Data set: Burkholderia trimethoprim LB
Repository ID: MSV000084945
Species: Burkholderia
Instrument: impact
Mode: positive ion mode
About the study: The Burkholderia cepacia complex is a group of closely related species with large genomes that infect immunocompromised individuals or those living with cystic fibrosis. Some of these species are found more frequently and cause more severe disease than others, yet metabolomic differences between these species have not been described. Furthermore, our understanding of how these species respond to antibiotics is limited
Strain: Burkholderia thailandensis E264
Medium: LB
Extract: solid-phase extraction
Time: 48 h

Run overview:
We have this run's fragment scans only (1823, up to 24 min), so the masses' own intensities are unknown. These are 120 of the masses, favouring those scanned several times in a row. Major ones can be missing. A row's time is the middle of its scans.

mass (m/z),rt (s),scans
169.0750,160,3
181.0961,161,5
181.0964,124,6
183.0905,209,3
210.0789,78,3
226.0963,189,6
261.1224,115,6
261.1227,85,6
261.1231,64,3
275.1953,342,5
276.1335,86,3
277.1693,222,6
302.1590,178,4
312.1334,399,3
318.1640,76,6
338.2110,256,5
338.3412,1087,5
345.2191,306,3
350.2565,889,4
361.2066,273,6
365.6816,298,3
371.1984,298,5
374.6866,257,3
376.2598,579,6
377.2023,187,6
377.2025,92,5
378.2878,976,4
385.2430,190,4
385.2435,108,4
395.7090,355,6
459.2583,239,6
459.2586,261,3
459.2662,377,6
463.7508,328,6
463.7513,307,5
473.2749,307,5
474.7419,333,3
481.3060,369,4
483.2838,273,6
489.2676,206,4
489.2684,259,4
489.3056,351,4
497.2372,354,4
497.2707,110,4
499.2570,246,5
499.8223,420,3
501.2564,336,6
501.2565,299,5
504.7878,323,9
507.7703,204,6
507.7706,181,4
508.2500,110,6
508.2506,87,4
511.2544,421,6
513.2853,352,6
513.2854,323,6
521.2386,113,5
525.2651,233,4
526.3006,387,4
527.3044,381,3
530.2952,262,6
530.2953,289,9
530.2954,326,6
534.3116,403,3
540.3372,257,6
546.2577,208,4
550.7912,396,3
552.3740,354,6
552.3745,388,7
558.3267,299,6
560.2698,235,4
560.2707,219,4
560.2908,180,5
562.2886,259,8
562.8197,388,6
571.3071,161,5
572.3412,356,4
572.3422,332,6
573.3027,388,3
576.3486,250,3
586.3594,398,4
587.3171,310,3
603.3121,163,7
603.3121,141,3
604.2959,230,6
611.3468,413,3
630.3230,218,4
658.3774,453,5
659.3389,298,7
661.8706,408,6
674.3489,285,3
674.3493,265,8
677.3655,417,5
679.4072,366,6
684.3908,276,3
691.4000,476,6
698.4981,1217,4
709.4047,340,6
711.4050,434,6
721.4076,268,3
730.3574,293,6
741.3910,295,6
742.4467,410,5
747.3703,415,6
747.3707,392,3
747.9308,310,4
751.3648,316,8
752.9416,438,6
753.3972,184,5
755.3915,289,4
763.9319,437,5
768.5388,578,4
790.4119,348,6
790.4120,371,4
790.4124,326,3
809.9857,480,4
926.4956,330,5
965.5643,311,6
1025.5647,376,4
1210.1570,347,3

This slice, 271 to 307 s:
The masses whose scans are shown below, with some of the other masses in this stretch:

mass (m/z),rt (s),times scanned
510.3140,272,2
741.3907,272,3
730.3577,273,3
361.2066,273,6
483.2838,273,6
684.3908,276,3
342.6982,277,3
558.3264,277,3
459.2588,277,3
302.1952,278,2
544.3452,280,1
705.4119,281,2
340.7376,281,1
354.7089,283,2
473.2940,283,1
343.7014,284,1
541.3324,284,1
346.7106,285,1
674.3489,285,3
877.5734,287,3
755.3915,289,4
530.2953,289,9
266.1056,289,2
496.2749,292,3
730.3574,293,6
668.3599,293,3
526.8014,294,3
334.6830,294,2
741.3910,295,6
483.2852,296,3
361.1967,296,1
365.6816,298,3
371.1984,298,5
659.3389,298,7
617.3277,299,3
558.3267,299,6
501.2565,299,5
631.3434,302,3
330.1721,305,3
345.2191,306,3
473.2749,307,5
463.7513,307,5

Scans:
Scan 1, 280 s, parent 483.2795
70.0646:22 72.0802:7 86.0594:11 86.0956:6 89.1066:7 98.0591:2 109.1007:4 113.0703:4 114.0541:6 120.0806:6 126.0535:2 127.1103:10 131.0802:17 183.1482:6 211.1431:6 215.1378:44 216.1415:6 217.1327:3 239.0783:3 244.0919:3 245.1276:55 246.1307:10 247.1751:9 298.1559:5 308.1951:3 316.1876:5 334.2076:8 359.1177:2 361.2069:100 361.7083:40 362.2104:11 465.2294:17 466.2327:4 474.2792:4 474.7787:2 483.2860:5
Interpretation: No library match. No formula scored well. By mass alone: 89.1066 C4H13N2+, 86.0956 C5H12N+, 86.0594 C4H8NO+, 72.0802 C4H10N+, 70.0646 C4H8N+.

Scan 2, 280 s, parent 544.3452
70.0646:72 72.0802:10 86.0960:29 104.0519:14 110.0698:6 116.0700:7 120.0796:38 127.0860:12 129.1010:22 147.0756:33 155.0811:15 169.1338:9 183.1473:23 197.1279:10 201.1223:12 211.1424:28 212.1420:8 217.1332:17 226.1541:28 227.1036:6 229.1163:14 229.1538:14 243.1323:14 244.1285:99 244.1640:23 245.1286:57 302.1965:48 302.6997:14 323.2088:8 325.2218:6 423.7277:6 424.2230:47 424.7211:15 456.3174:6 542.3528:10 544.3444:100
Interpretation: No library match. No formula scored well. By mass alone: 116.0700 C5H10NO2+, 86.0960 C5H12N+, 72.0802 C4H10N+, 70.0646 C4H8N+.

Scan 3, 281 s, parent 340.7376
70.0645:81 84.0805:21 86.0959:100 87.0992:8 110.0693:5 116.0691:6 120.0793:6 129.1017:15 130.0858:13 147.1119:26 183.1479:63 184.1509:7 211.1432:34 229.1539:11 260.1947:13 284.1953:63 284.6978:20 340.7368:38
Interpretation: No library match. No formula scored well. By mass alone: 116.0691 C5H10NO2+, 86.0959 C5H12N+, 84.0805 C5H10N+, 70.0645 C4H8N+.

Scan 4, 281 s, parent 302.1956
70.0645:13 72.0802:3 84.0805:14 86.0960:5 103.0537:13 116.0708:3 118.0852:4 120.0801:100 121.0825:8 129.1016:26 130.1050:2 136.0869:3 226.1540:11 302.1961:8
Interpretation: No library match. No formula scored well. By mass alone: 84.0805 C5H10N+, 70.0645 C4H8N+.

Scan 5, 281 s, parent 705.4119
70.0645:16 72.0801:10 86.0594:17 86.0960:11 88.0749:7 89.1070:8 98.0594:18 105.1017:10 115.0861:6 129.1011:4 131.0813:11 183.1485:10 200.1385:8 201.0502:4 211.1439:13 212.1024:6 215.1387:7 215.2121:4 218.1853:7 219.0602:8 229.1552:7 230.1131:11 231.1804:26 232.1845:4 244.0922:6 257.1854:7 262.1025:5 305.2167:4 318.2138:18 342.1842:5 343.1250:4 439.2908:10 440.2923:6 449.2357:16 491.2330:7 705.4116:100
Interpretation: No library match. No formula scored well. By mass alone: 115.0861 C5H11N2O+, 105.1017 C4H13N2O+, 89.1070 C4H13N2+, 88.0749 C4H10NO+, 86.0960 C5H12N+, 86.0594 C4H8NO+, 72.0801 C4H10N+, 70.0645 C4H8N+.

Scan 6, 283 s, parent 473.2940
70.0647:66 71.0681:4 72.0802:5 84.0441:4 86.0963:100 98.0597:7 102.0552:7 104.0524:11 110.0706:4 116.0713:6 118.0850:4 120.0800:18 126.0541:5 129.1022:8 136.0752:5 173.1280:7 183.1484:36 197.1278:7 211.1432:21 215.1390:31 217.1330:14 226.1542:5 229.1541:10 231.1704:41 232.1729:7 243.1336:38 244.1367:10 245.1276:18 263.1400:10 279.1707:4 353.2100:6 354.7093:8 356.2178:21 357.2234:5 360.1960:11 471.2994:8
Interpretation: Ion C22H41N4O7+, likely [M+H]+ of C22H40N4O7; structure open.
Peak formulas, by exact mass: 356.2178 C17H30N3O5+; 245.1276 C14H17N2O2+; 243.1336 C11H19N2O4+; 231.1704 C11H23N2O3+; 226.1542 C11H20N3O2+; 217.1330 C13H17N2O+; 215.1390 C10H19N2O3+; 197.1278 C10H17N2O2+; 173.1280 C8H17N2O2+; 136.0752 C8H10NO+; 129.1022 C6H13N2O+; 126.0541 C6H8NO2+; 118.0850 C5H12NO2+; 116.0713 C5H10NO2+; 110.0706 C5H8N3+; 102.0552 C4H8NO2+; 98.0597 C5H8NO+; 86.0963 C5H12N+; 72.0802 C4H10N+; 70.0647 C4H8N+

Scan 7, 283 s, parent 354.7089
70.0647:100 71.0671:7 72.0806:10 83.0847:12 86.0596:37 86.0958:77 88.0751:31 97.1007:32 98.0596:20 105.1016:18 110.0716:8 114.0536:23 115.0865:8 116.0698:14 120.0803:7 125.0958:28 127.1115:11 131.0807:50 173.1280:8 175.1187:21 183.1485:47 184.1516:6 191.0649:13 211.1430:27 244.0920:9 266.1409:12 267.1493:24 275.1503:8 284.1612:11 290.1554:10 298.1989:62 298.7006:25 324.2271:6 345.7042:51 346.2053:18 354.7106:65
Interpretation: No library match. No formula scored well. By mass alone: 116.0698 C5H10NO2+, 115.0865 C5H11N2O+, 105.1016 C4H13N2O+, 97.1007 C7H13+, 88.0751 C4H10NO+, 86.0958 C5H12N+, 86.0596 C4H8NO+, 83.0847 C6H11+, 72.0806 C4H10N+, 70.0647 C4H8N+.

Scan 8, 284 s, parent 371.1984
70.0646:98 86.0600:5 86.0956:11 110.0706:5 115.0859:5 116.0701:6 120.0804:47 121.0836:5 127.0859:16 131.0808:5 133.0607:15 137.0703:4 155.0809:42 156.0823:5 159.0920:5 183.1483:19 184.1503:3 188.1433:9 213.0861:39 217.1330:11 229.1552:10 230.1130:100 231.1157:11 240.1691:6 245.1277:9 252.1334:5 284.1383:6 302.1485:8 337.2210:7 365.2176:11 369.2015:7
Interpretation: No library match. Tentative formulas, best first: C18H31N2O4S+ 0.13. By mass alone: 116.0701 C5H10NO2+, 86.0956 C5H12N+, 70.0646 C4H8N+.

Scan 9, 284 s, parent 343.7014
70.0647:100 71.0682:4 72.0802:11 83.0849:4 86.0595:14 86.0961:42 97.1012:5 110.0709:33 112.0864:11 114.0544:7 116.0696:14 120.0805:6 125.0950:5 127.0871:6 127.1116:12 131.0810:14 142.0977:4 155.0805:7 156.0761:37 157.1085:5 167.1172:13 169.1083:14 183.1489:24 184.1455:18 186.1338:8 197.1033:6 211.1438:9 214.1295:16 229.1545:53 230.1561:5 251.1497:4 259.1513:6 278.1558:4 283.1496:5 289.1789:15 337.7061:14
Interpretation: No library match. No formula scored well. By mass alone: 116.0696 C5H10NO2+, 86.0961 C5H12N+, 86.0595 C4H8NO+, 72.0802 C4H10N+, 70.0647 C4H8N+.

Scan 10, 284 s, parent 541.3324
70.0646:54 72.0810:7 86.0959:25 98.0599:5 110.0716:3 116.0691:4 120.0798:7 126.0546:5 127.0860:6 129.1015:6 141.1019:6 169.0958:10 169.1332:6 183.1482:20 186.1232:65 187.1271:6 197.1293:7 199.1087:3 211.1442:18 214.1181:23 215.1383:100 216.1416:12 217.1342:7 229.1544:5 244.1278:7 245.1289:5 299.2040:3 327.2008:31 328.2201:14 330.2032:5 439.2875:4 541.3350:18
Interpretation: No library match. Tentative formulas, best first: C24H49N2O11+ 0.08. By mass alone: 86.0959 C5H12N+, 72.0810 C4H10N+, 70.0646 C4H8N+.

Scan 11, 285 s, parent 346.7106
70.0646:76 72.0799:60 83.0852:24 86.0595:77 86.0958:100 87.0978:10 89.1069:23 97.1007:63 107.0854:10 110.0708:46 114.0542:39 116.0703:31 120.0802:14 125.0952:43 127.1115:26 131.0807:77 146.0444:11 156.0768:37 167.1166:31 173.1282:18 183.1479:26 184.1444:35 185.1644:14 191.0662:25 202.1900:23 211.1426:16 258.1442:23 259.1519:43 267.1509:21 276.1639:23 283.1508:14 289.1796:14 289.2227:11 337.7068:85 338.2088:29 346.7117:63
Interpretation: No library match. No formula scored well. By mass alone: 116.0703 C5H10NO2+, 97.1007 C7H13+, 89.1069 C4H13N2+, 86.0958 C5H12N+, 86.0595 C4H8NO+, 83.0852 C6H11+, 72.0799 C4H10N+, 70.0646 C4H8N+.

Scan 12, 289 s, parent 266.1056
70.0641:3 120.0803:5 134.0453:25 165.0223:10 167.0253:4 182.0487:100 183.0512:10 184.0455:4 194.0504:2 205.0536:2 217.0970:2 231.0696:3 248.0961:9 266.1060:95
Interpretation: Likely CSc1nc(NCC=C(C)CO)c2[nH]cnc2n1 (C11H15N5OS, [M+H]+). Likely class: Imidazopyrimidines.
Ranked candidates for C11H15N5OS [M+H]+: CSc1nc(NCC=C(C)CO)c2[nH]cnc2n1 (0.73); other (0.27)
Peak formulas, by exact mass: 266.1060 C11H16N5OS+ precursor; 248.0961 C11H14N5S+ (H2O lost); 182.0487 C6H8N5S+ from *Nc1nc(SC)nc2nc[nH]c12; 165.0223 C6H5N4S+ from *c1nc(SC)nc2nc[nH]c12; 134.0453 C5H4N5+

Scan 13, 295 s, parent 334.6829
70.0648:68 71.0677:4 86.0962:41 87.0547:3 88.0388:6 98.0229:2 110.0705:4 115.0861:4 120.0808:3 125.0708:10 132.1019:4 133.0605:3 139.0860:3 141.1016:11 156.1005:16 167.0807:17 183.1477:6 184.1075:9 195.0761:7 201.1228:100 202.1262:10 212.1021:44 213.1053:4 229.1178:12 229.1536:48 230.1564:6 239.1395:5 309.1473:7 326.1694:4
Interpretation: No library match. No formula scored well. By mass alone: 88.0388 C3H6NO2+, 86.0962 C5H12N+, 70.0648 C4H8N+.

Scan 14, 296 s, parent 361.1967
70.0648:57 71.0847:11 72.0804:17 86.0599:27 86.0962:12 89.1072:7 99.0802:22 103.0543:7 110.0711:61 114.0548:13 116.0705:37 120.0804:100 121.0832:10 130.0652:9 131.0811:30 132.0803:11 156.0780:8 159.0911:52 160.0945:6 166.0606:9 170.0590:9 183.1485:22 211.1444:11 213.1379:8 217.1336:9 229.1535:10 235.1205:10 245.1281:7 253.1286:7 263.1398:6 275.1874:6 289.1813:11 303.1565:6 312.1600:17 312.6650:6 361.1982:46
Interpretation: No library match. No formula scored well. By mass alone: 116.0705 C5H10NO2+, 89.1072 C4H13N2+, 86.0962 C5H12N+, 86.0599 C4H8NO+, 72.0804 C4H10N+, 71.0847 C5H11+, 70.0648 C4H8N+.

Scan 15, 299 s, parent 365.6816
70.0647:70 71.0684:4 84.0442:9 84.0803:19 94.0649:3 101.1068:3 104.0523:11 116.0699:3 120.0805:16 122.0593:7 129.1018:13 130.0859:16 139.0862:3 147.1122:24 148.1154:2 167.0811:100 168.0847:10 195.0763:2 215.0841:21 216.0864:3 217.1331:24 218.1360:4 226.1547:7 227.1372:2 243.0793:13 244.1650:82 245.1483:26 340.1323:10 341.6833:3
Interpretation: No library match. No formula scored well. By mass alone: 84.0803 C5H10N+, 70.0647 C4H8N+.

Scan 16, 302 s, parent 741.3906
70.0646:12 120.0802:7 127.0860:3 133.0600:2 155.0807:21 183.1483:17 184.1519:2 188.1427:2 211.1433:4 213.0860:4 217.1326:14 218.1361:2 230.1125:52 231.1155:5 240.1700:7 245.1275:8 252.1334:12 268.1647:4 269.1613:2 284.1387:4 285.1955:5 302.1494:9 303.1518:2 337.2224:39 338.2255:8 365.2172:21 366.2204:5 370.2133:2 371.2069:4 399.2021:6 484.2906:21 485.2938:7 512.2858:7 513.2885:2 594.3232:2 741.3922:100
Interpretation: Ion C36H53N8O9+, likely [M+H]+ of C36H52N8O9; structure open.
Ranked candidates for C36H52N8O9 [M+H]+: CCC(C)C(NC(=O)C1CCCN1C(=O)CNC(=O)C1CCCN1C(=O)C(N)Cc1ccccc1)C(=O)N1CCCC1C(=O)NC(CC(N)=O)C(=O)O (0.47); other (0.53)
Peak formulas, by exact mass: 741.3922 C36H53N8O9+ precursor; 302.1494 C16H20N3O3+; 284.1387 C16H18N3O2+; 268.1647 C13H22N3O3+; 252.1334 C12H18N3O3+; 240.1700 C12H22N3O2+; 217.1326 C13H17N2O+; 188.1427 C13H18N+; 155.0807 C7H11N2O2+; 127.0860 C6H11N2O+; 70.0646 C4H8N+

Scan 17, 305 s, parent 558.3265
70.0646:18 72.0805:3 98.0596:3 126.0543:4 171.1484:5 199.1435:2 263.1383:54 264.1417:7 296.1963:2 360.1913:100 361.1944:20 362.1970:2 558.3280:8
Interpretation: [M+H]+ of C29H43N5O6; probably CC(C)C(N)C(=O)NC(C(=O)N1CCCC1C(=O)N1CCCC1C(=O)NC(Cc1ccccc1)C(=O)O)C(C)C or a near isomer. Likely class: Polypeptides.
Peak formulas, by exact mass: 558.3280 C29H44N5O6+ precursor; 263.1383 C14H19N2O3+; 171.1484 C9H19N2O+; 126.0543 C6H8NO2+; 70.0646 C4H8N+

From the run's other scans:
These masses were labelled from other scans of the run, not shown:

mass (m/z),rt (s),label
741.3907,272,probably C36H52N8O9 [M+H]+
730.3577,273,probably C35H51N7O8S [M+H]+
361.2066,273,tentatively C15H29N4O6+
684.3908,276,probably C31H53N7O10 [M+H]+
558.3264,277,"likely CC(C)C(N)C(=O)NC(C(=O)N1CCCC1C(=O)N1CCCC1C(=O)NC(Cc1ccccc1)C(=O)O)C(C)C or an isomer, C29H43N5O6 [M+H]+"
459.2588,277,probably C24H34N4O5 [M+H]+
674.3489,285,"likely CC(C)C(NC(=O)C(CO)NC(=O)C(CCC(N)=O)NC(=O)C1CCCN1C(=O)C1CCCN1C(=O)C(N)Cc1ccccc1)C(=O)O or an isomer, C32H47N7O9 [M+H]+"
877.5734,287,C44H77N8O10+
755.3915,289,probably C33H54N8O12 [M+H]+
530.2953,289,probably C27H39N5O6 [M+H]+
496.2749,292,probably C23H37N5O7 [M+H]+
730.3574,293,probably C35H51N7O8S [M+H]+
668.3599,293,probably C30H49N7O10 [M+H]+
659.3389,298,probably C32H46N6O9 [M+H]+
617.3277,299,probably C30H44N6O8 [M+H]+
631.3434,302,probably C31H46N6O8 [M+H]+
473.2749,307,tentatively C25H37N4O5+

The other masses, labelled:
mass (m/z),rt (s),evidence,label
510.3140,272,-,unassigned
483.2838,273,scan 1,unassigned
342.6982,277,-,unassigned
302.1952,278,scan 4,unassigned
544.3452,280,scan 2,unassigned
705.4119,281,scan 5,unassigned
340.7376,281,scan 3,unassigned
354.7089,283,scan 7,unassigned
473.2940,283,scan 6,probably C22H40N4O7 [M+H]+
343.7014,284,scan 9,unassigned
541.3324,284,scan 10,unassigned
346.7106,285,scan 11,unassigned
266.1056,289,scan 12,"likely CSc1nc(NCC=C(C)CO)c2[nH]cnc2n1, C11H15N5OS [M+H]+"
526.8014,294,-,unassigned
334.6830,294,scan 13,unassigned
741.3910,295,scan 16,probably C36H52N8O9 [M+H]+
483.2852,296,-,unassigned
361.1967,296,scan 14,unassigned
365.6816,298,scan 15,unassigned
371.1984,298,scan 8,unassigned
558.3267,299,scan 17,"likely CC(C)C(N)C(=O)NC(C(=O)N1CCCC1C(=O)N1CCCC1C(=O)NC(Cc1ccccc1)C(=O)O)C(C)C or an isomer, C29H43N5O6 [M+H]+"
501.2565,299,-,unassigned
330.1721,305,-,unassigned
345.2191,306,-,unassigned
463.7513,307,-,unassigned